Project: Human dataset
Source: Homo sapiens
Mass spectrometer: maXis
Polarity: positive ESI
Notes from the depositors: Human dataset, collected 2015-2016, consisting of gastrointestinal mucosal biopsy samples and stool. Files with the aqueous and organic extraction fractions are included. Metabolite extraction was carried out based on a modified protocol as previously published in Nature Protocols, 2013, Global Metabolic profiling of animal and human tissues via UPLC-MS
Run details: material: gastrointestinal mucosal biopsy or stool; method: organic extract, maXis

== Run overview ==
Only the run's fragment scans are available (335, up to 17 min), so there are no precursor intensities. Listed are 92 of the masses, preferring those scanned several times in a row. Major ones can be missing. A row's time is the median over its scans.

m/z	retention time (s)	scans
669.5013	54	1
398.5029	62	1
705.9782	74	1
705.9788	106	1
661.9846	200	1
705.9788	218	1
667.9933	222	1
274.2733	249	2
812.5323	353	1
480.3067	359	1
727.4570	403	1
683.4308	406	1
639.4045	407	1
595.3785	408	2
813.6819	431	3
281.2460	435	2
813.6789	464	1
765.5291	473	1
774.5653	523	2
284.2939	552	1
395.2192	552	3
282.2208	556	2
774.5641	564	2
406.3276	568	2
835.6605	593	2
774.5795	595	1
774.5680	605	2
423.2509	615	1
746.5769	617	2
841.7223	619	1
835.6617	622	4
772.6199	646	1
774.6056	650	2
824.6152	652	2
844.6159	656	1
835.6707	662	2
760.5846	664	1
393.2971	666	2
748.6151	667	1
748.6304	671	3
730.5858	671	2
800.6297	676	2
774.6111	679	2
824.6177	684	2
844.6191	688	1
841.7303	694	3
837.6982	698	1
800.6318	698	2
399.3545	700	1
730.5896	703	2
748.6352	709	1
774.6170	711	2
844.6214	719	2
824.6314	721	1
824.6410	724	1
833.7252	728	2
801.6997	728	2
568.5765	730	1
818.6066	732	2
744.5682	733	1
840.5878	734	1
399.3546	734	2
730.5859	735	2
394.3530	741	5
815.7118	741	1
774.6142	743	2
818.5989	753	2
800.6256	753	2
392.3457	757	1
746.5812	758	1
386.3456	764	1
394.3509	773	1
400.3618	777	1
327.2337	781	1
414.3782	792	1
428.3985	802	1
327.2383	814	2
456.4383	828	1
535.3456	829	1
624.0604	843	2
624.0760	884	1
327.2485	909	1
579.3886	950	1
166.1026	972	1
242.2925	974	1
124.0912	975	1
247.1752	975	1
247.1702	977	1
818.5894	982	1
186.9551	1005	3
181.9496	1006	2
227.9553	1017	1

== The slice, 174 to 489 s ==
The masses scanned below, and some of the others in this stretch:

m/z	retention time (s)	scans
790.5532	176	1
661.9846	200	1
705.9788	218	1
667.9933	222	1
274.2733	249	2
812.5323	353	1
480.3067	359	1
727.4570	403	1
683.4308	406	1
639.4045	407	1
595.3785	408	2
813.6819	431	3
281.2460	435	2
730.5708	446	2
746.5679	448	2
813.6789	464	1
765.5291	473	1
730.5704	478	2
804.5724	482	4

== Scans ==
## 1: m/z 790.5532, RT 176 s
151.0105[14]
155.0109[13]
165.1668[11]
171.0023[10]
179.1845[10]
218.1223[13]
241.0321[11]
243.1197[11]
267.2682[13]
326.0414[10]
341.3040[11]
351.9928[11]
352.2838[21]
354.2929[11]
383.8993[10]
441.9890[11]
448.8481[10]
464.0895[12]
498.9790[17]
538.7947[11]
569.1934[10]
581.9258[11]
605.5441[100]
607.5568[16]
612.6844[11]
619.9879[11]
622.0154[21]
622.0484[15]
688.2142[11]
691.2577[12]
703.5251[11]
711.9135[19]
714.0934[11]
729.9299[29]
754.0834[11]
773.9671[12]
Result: PS 36:1, C42H80NO10P, [M+H]+; phosphatidylserine by its class-specific fragments.
Peaks: 241.0321 C10H9O7+ | 267.2682 C18H35O+ | 341.3040 C21H41O3+ | 352.2838 C21H38NO3+ | 703.5251 C39H76O8P+ (loss of C3H5NO2)

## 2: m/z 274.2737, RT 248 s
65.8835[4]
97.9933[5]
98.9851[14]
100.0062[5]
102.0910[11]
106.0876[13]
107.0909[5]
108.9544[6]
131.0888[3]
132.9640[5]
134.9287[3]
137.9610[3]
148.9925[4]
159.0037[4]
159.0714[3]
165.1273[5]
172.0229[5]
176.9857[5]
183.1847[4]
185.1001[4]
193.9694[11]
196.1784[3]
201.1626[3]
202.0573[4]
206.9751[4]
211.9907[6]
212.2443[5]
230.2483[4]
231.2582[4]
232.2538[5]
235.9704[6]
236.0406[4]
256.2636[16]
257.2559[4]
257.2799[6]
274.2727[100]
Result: The ion is C16H36NO2+.

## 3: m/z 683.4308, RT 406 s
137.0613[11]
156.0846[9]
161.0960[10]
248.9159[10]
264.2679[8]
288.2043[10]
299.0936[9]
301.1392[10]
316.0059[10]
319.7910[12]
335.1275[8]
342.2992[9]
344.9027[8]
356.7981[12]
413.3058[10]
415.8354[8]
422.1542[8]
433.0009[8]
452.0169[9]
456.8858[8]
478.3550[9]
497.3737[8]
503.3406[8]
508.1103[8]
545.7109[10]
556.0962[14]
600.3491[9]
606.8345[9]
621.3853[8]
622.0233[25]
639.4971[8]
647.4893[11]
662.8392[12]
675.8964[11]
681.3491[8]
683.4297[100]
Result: Best ion formula, uncertain: C35H64NaO11+. This ion alone may not settle the call. Some main peaks are unassigned, so the spectrum may be mixed.

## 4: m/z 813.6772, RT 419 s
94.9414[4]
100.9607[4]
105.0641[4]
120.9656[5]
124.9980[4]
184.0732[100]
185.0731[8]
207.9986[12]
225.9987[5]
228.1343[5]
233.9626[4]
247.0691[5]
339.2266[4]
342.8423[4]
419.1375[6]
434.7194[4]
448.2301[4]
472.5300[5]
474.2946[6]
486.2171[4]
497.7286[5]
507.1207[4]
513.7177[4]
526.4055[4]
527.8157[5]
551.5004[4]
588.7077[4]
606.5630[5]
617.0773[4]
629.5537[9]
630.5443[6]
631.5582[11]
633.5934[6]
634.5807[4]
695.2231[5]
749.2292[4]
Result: Best ion formula, uncertain: C47H94N2O6P+. Estimated probability 0.57.
Peaks: 207.9986 C5H7NO6P+ | 228.1343 C8H23NO4P+ | 474.2946 C24H45NO6P+

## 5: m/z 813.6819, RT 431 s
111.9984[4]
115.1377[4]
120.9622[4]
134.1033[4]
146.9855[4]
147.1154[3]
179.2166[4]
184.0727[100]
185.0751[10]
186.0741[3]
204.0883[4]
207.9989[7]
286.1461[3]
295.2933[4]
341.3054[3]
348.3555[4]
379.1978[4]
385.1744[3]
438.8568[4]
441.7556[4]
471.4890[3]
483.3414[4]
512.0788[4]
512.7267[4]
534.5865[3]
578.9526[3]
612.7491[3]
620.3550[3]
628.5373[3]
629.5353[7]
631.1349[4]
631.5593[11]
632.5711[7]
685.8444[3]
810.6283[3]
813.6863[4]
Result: Ion C47H94N2O6P+, likely [M+H]+ of C47H93N2O6P; structure open. Estimated probability 0.75.
Peaks: 207.9989 C5H7NO6P+ | 629.5353 C36H74N2O4P+ | 813.6863 precursor

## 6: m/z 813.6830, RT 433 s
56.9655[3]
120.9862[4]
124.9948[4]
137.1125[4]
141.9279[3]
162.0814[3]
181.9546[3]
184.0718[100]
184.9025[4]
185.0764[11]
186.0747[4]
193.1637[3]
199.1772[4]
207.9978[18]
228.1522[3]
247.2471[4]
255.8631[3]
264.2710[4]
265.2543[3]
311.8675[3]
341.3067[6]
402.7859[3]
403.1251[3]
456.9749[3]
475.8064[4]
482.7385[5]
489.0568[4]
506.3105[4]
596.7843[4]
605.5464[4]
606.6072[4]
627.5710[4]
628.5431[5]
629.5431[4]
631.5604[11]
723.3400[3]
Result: Fragments are those of a sphingomyelin. Mass fits SM 42:2;O2, C47H93N2O6P, as [M+H]+.
Peaks: 628.5431 C37H75NO4P+

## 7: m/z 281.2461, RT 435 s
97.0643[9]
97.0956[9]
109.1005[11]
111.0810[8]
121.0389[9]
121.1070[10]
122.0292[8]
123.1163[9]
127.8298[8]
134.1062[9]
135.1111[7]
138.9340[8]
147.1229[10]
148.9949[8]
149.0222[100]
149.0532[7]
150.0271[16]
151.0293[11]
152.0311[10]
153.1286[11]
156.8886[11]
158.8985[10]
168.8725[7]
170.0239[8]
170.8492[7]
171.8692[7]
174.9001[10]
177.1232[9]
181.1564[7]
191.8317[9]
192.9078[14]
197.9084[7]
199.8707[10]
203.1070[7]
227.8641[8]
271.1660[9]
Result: Best ion formula, uncertain: C18H33O2+. Some main peaks are unassigned, so the spectrum may be mixed.

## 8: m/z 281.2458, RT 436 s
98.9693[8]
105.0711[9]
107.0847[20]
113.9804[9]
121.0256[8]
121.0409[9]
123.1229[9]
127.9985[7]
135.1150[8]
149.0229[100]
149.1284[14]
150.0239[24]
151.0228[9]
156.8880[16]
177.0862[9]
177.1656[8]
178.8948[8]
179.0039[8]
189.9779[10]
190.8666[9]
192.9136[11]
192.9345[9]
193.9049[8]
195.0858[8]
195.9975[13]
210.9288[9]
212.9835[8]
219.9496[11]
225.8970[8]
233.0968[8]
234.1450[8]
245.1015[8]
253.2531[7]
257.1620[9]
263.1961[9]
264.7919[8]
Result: Best ion formula, uncertain: C18H33O2+. This scan alone may not settle the call. Some main peaks are unassigned, so the spectrum may be mixed.

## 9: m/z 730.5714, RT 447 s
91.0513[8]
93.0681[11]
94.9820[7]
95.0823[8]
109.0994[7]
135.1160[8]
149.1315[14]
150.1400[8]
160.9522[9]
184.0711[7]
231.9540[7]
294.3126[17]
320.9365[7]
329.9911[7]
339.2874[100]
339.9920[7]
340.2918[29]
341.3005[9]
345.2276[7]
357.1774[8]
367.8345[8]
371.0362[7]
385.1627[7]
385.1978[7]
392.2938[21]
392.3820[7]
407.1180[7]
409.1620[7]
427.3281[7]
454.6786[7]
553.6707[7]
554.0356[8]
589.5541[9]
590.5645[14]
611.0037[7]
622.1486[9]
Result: The ion is C41H81NO7P+. Estimated probability 1.00. Likely class: Glycerophospholipids.
Peaks: 135.1160 C10H15+ | 149.1315 C11H17+ | 294.3126 C20H40N+ | 339.2874 C21H39O3+ | 589.5541 C39H73O3+ | 590.5645 C35H77NO3P+

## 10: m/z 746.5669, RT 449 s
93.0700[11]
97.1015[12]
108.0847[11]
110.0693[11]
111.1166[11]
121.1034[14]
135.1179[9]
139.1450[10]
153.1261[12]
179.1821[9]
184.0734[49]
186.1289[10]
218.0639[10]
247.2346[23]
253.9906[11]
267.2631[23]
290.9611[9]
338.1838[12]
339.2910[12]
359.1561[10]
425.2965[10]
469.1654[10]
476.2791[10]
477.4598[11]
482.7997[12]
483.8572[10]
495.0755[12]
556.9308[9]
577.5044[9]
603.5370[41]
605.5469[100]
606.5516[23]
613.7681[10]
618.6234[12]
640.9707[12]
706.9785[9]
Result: The ion is C41H81NO8P+. Estimated probability 0.99.
Peaks: 93.0700 C7H9+ | 97.1015 C7H13+ | 111.1166 C8H15+ | 153.1261 C10H17O+ | 476.2791 C23H43NO7P+ | 603.5370 C39H71O4+ | 605.5469 C39H73O4+

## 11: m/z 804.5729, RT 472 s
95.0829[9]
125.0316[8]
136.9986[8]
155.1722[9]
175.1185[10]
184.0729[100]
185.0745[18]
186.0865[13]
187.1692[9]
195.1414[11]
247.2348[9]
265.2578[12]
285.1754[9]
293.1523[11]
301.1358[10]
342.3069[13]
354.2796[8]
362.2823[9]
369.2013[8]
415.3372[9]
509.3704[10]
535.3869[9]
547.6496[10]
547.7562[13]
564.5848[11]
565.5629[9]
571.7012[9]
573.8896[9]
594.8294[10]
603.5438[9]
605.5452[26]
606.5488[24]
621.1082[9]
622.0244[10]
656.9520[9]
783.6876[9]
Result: Best ion formula, uncertain: C43H83NO10P+. Estimated probability 0.81.
Peaks: 136.9986 C3H6O4P+ | 187.1692 C11H23O2+ | 354.2796 C24H36NO+ | 369.2013 C16H34O7P+ | 603.5438 C36H76O4P+

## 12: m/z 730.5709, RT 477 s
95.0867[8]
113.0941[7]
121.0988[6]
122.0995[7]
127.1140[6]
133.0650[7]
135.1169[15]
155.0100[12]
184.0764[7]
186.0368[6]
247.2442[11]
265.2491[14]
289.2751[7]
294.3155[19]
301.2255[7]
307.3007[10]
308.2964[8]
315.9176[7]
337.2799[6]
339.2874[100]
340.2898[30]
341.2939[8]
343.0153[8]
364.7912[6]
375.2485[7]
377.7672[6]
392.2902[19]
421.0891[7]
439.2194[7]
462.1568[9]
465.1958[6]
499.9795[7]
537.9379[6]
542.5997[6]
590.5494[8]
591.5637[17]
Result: The ion is C41H81NO7P+. Estimated probability 0.97.
Peaks: 133.0650 C9H9O+ | 135.1169 C10H15+ | 155.0100 C3H8O5P+ | 294.3155 C20H40N+ | 307.3007 C21H39O+ | 308.2964 C20H38NO+ | 339.2874 C21H39O3+ | 392.2902 C20H43NO4P+ | 590.5494 C38H72NO3+

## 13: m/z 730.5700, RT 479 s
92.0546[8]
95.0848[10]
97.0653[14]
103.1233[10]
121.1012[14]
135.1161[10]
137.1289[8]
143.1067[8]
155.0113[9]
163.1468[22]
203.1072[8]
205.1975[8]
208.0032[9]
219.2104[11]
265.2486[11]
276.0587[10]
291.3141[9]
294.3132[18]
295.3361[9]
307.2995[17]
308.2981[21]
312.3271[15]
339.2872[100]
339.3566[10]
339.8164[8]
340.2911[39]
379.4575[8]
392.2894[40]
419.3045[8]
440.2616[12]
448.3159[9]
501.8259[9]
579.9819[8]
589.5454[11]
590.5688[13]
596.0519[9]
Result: A weak lead: PE O-36:2, C41H80NO7P, [M+H]+. Estimated probability 0.53.
Peaks: 95.0848 C7H11+ | 97.0653 C6H9O+ | 121.1012 C9H13+ | 135.1161 C10H15+ | 143.1067 C8H15O2+ | 163.1468 C12H19+ | 203.1072 C13H15O2+ | 219.2104 C16H27+ | 294.3132 C20H40N+ | 295.3361 C21H43+ | 307.2995 C21H39O+ | 312.3271 C20H42NO+ | 339.2872 C21H39O3+ | 392.2894 C20H43NO4P+ | 448.3159 C23H47NO5P+

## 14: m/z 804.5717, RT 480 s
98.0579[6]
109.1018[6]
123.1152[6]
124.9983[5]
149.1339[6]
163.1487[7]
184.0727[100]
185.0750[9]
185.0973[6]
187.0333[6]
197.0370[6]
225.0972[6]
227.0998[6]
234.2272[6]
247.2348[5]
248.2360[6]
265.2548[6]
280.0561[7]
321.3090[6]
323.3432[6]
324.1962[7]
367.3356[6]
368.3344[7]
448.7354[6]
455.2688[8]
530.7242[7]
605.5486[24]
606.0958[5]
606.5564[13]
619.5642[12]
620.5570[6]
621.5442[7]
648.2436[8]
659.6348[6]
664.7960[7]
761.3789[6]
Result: Likely the lipid PS 37:1 (C43H82NO10P, [M+H]+). Estimated probability 0.79.
Peaks: 109.1018 C8H13+ | 123.1152 C9H15+ | 124.9983 C2H6O4P+ | 163.1487 C12H19+ | 225.0972 C8H17O7+ | 248.2360 C17H30N+ | 280.0561 C9H15NO7P+ | 324.1962 C21H26NO2+ | 367.3356 C27H43+ | 605.5486 C39H73O4+ | 619.5642 C40H75O4+ | 620.5570 C39H74NO4+ | 621.5442 C39H73O5+

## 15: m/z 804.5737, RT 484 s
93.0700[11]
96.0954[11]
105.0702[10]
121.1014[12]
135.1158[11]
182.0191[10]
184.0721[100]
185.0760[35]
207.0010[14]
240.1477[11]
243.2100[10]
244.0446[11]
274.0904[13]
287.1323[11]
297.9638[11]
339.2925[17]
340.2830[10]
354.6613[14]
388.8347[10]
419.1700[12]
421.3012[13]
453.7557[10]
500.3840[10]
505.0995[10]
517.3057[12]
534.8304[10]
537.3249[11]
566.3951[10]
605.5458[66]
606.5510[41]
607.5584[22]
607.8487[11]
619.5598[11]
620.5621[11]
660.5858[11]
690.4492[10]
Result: Ion C43H83NO10P+, likely [M+H]+ of C43H82NO10P; structure open. Estimated probability 0.71. Likely class: Glycerophospholipids.
Possible structures for C43H82NO10P [M+H]+ (probability): CCCCCCCCC=CCCCCCCCC(=O)OC(COC(=O)CCCCCCCCCCCCCCCCC)COP(=O)(O)OCC(NC)C(=O)O 8% | PT(18:0/18:1(9Z)), CCCCCCCCC=CCCCCCCCC(=O)OC(COC(=O)CCCCCCCCCCCCCCCCC)COP(=O)(O)OC(C)C(N)C(=O)O 5% | none of these 87%
Peaks: 93.0700 C7H9+ | 105.0702 C8H9+ | 121.1014 C9H13+ | 135.1158 C10H15+ | 243.2100 C18H27+ | 244.0446 C9H10NO7+ | 274.0904 C11H16NO7+ | 340.2830 C20H38NO3+ | 500.3840 C28H55NO4P+ | 605.5458 C39H73O4+ | 620.5621 C39H74NO4+

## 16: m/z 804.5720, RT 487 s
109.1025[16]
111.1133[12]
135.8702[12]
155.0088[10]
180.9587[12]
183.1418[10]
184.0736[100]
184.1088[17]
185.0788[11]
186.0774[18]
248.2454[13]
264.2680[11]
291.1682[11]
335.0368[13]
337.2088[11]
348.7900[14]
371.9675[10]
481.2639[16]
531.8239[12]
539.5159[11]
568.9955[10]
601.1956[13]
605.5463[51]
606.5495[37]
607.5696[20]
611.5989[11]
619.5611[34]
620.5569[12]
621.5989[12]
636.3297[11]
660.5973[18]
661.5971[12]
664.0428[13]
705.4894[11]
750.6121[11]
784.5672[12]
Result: Lipid: PS 37:1 (C43H82NO10P, [M+H]+).
Peaks: 155.0088 C3H8O5P+ | 184.1088 C6H19NO3P+ | 264.2680 C18H34N+ | 539.5159 C38H67O+ | 605.5463 C39H73O4+ | 620.5569 C39H74NO4+ | 661.5971 C39H81O7+

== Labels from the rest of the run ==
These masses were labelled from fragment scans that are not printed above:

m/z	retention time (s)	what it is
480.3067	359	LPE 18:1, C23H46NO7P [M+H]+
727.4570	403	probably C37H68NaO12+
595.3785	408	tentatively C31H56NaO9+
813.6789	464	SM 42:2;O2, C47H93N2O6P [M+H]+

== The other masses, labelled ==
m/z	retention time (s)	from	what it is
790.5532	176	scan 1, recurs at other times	PS 36:1, C42H80NO10P [M+H]+ (perhaps background, or a peak's tail)
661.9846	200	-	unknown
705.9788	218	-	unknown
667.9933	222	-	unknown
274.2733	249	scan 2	probably C16H36NO2+
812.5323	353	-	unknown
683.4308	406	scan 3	tentatively C35H64NaO11+ (the spectrum may be mixed)
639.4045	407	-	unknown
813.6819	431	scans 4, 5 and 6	SM 42:2;O2, C47H93N2O6P [M+H]+
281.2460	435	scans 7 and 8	tentatively C18H33O2+ (the spectrum may be mixed)
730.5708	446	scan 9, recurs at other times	C41H81NO7P+ (perhaps background, or a peak's tail)
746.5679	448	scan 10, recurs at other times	C41H81NO8P+ (perhaps background, or a peak's tail)
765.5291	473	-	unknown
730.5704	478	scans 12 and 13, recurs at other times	tentatively PE O-36:2, C41H80NO7P [M+H]+ (perhaps background, or a peak's tail)
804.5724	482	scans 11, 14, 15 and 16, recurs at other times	likely PS 37:1, C43H82NO10P [M+H]+ (perhaps background, or a peak's tail)